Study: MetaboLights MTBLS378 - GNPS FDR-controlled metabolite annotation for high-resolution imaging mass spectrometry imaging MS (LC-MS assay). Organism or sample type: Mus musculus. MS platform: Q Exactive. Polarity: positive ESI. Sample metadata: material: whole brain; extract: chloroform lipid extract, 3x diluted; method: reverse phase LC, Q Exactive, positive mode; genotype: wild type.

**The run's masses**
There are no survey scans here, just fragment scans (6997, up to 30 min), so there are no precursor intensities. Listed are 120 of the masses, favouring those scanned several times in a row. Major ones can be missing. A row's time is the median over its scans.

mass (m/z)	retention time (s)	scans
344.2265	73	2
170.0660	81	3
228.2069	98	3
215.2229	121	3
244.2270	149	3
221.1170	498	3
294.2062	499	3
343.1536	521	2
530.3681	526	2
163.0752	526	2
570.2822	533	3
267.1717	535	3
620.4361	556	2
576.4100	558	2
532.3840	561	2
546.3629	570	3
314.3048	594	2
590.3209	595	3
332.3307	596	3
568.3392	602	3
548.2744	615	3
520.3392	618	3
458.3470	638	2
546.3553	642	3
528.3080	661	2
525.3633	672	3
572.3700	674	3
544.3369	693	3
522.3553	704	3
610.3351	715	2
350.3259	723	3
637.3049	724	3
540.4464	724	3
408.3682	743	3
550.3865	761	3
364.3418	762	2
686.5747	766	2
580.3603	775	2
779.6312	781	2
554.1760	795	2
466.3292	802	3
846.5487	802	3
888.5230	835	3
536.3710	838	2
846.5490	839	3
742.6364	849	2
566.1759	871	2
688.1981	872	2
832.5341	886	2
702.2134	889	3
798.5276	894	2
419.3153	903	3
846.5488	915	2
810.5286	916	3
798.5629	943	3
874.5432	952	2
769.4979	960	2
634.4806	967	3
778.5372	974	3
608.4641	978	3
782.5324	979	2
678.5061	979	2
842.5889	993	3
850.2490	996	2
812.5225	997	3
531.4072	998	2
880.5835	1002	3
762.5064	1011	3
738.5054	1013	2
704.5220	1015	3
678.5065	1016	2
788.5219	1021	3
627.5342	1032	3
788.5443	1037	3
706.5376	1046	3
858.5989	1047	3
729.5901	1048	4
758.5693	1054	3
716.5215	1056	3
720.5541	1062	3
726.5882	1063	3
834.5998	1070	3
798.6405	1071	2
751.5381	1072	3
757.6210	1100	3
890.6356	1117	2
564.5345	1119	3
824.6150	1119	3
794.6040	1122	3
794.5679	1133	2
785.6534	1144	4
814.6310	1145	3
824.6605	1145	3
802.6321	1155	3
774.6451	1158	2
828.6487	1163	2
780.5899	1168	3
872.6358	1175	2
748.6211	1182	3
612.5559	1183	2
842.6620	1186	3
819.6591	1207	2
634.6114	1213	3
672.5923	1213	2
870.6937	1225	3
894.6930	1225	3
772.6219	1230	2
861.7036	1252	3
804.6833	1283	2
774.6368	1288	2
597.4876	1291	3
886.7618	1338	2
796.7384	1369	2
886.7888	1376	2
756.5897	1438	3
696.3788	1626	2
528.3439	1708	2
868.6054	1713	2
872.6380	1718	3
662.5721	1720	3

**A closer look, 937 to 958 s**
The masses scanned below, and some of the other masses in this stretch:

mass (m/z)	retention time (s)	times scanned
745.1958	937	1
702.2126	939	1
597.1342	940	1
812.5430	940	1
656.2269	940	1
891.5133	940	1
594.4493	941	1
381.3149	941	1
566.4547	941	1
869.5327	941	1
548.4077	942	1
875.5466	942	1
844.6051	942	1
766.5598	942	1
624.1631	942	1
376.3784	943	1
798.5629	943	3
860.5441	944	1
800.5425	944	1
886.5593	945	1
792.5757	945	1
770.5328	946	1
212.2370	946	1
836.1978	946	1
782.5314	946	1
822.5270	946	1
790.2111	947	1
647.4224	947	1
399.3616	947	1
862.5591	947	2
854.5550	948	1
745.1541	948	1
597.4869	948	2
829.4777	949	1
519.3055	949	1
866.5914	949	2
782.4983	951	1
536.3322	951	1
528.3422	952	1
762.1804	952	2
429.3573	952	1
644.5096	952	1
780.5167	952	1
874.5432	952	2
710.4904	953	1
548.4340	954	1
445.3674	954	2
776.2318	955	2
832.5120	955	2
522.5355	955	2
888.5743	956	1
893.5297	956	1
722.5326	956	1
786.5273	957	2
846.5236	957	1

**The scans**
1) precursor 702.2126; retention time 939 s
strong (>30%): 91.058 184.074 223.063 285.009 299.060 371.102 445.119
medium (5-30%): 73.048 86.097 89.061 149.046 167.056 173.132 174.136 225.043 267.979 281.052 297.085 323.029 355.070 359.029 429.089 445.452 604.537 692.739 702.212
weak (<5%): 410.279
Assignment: Likely siloxane background ion.

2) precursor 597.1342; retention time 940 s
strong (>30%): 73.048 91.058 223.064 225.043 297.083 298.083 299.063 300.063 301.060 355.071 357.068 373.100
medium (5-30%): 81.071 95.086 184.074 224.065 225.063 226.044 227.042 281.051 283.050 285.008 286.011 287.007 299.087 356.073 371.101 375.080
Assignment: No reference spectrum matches. No confident formula. Low-mass fragments fit 95.086 C7H11+, 81.071 C6H9+.

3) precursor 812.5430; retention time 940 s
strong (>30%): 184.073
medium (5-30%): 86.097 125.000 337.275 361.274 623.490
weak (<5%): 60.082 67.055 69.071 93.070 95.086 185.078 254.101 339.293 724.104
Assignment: The ion is C44H79NO10P+. Class: Glycerophospholipids.

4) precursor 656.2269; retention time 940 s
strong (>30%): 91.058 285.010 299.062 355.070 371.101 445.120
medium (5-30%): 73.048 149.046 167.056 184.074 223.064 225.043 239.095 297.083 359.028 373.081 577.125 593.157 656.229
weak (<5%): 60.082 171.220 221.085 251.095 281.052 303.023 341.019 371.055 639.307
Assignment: Likely siloxane background ion.

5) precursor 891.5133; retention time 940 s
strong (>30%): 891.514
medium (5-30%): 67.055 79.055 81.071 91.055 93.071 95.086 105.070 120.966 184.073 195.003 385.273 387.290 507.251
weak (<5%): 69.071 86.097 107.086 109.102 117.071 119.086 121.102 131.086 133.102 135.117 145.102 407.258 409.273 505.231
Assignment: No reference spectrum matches. No confident formula. Low-mass fragments fit 93.071 C7H9+, 91.055 C7H7+, 81.071 C6H9+, 79.055 C6H7+, 67.055 C5H7+. Commonly read as 91.055 (benzyl or tropylium), though other structures fit.

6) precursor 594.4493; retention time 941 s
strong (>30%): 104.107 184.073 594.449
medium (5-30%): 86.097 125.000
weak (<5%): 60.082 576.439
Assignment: Lipid: LPC 23:0 (C31H64NO7P, [M+H]+). The spectrum gives chain length, not branching or attachment site.

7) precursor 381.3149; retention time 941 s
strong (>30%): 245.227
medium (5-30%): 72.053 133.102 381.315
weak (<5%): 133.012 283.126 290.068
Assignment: Ion formula probably C27H41O+.
Candidates for C27H42O2 [M+H-H2O]+, with the chance of each:
- 25-hydroxycholest-4,6-dien-3-one, CC(CCCC(C)(C)O)C1CCC2C3C=CC4=CC(=O)CCC4(C)C3CCC12C: 12%
- other: 88%

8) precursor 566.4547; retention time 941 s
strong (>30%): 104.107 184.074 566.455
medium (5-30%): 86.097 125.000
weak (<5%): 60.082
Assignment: The ion is C30H65NO6P+. Class: Glycerophospholipids.

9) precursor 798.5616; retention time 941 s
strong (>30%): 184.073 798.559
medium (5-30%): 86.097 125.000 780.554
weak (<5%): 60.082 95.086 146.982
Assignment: Lipid PC 36:4;O (C44H80NO9P, [M+H]+); chains and positions are not fixed.

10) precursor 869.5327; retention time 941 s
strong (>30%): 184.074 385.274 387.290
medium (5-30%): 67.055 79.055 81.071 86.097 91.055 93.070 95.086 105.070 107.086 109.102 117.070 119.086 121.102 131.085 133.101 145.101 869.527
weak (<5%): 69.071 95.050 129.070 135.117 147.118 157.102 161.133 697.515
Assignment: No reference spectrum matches. No confident formula. Low-mass fragments fit 93.070 C7H9+, 91.055 C7H7+, 81.071 C6H9+, 79.055 C6H7+, 67.055 C5H7+. Commonly read as 91.055 (benzyl or tropylium), though other structures fit.

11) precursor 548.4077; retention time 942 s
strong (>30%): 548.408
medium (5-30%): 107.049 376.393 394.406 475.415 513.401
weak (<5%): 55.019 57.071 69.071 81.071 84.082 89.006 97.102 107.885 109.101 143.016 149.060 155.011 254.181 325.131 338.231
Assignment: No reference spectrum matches. No confident formula. Low-mass fragments fit 107.049 C7H7O+, 97.102 C7H13+, 81.071 C6H9+, 69.071 C5H9+, 55.019 C3H3O+.

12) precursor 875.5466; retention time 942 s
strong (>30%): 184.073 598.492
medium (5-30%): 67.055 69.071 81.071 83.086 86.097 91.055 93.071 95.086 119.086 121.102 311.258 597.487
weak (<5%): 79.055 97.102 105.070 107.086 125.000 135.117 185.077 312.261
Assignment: The ion is C45H81NO13P+. Class: Glycerophospholipids. The selected precursor is its M+1 isotope peak.

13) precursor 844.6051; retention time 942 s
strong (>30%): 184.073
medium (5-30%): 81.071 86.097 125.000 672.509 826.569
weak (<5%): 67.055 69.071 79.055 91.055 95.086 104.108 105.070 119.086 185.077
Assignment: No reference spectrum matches. No confident formula. Low-mass fragments fit 86.097 C5H12N+, 81.071 C6H9+.

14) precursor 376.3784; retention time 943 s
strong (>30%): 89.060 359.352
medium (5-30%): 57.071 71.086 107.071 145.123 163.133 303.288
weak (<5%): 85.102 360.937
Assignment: Ion C22H50NO3+, likely [M+NH4]+ of C22H46O3; structure open. This scan alone may not settle the call.
Candidates for C22H46O3 [M+NH4]+, with the chance of each:
- CCCCCCCCCCCCCCOCCOCCOCCCC (in silico): 15%
- 2-(2-octadecoxyethoxy)ethanol, CCCCCCCCCCCCCCCCCCOCCOCCO: 9%
- other: 76%

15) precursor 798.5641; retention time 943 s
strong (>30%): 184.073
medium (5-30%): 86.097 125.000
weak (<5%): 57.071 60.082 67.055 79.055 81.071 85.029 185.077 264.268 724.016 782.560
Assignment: Lipid PC 36:4;O (C44H80NO9P, [M+H]+); chains and positions are not fixed.

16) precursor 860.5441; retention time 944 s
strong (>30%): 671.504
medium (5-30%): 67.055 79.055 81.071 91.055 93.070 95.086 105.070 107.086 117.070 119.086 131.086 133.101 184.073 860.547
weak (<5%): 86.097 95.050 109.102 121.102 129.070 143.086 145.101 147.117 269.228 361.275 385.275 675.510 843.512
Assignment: PG 42:10, C48H75O10P, [M+NH4]+; phosphatidylglycerol (or its isomer BMP) by its class-specific fragments. Sum composition; the individual chains are not resolved.

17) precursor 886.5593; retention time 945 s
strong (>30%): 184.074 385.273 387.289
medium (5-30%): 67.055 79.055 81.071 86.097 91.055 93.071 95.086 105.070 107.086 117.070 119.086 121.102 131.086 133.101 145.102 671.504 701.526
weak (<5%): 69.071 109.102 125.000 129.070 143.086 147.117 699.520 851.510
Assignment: Ion C50H81NO10P+, likely [M+H]+ of C50H80NO10P; structure open. Class: Glycerophospholipids.

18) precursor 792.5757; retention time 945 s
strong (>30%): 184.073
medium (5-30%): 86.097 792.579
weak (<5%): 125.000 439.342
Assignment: Lipid PC 34:1;O2 (C42H82NO10P, [M+H]+); chains and positions are not fixed.

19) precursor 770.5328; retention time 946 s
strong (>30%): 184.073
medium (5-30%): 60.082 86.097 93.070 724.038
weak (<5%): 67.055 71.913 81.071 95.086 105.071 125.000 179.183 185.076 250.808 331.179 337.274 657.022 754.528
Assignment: Tentatively the lipid PC 34:4;O (C42H76NO9P, [M+H]+).

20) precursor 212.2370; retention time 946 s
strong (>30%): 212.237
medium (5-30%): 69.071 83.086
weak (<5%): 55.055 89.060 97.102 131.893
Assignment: The ion is C14H30N+.

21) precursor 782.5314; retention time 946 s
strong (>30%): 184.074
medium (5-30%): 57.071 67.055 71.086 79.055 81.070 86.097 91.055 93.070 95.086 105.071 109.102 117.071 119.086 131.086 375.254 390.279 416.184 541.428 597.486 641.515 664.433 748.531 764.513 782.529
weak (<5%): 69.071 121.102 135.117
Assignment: Ion formula probably C43H77NO9P+. Class: Glycerophospholipids.

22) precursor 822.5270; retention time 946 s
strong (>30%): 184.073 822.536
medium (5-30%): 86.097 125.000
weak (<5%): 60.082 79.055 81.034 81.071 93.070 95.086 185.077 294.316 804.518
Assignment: Ion formula probably C43H78NNaO10P+. This ion alone may not settle the call.

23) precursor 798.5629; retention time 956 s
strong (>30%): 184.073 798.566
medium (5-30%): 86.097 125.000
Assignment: Lipid PC 36:4;O (C44H80NO9P, [M+H]+); chains and positions are not fixed.

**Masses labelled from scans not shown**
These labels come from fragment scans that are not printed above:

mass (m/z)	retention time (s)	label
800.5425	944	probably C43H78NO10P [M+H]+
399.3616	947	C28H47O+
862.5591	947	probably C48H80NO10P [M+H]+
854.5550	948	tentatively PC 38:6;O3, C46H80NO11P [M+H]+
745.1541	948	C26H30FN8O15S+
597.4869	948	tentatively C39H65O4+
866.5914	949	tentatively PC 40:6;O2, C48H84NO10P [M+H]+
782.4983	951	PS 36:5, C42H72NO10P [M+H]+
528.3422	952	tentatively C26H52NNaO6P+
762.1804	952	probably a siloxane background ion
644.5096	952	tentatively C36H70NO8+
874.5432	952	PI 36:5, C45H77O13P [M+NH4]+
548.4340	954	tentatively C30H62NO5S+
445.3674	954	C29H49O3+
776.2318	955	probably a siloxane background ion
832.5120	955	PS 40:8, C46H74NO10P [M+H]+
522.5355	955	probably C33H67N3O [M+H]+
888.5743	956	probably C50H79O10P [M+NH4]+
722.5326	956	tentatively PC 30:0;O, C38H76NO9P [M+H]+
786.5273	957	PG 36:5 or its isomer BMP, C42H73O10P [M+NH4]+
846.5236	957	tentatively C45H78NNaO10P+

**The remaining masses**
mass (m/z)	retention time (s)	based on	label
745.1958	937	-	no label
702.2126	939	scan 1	probably a siloxane background ion
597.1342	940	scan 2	no label
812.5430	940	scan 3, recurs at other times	C44H79NO10P+ (perhaps background, or a peak's tail)
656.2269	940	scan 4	probably a siloxane background ion
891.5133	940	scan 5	no label
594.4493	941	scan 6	LPC 23:0, C31H64NO7P [M+H]+
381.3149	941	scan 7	tentatively C27H41O+
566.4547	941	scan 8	C30H65NO6P+
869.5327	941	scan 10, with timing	probably [M+H-NH3]+ of the molecule that gives 886.5593 (C50H80NO10P)
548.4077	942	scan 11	no label
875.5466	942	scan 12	perhaps an isotope peak of C45H81NO13P+
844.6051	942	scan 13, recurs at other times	no label (perhaps background, or a peak's tail)
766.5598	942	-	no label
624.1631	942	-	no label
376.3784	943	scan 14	probably C22H46O3 [M+NH4]+
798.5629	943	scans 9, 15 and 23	PC 36:4;O, C44H80NO9P [M+H]+
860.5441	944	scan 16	PG 42:10 or its isomer BMP, C48H75O10P [M+NH4]+
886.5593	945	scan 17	probably C50H80NO10P [M+H]+
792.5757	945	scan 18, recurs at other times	PC 34:1;O2, C42H82NO10P [M+H]+ (perhaps background, or a peak's tail)
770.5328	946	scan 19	tentatively PC 34:4;O, C42H76NO9P [M+H]+
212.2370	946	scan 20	C14H30N+
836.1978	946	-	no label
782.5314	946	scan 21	tentatively C43H77NO9P+
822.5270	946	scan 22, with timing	probably [M+Na]+ of the molecule that gives 800.5425 (C43H78NO10P)
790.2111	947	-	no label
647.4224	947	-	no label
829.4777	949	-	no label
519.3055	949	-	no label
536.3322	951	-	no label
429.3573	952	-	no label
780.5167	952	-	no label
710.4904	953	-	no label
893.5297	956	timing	probably [M+Na]+ of the molecule that gives 888.5743 (C50H79O10P)

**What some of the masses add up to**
- At 944 s, 2 masses probably come from one molecule, C43H78NO10P: 800.5425 [M+H]+ and 822.5270 [M+Na]+.
- At 945 s, 2 masses probably come from one molecule, C50H80NO10P: 886.5593 [M+H]+ and 869.5327 [M+H-NH3]+.
- At 956 s, 2 masses probably come from one molecule, C50H79O10P: 888.5743 [M+NH4]+ and 893.5297 [M+Na]+.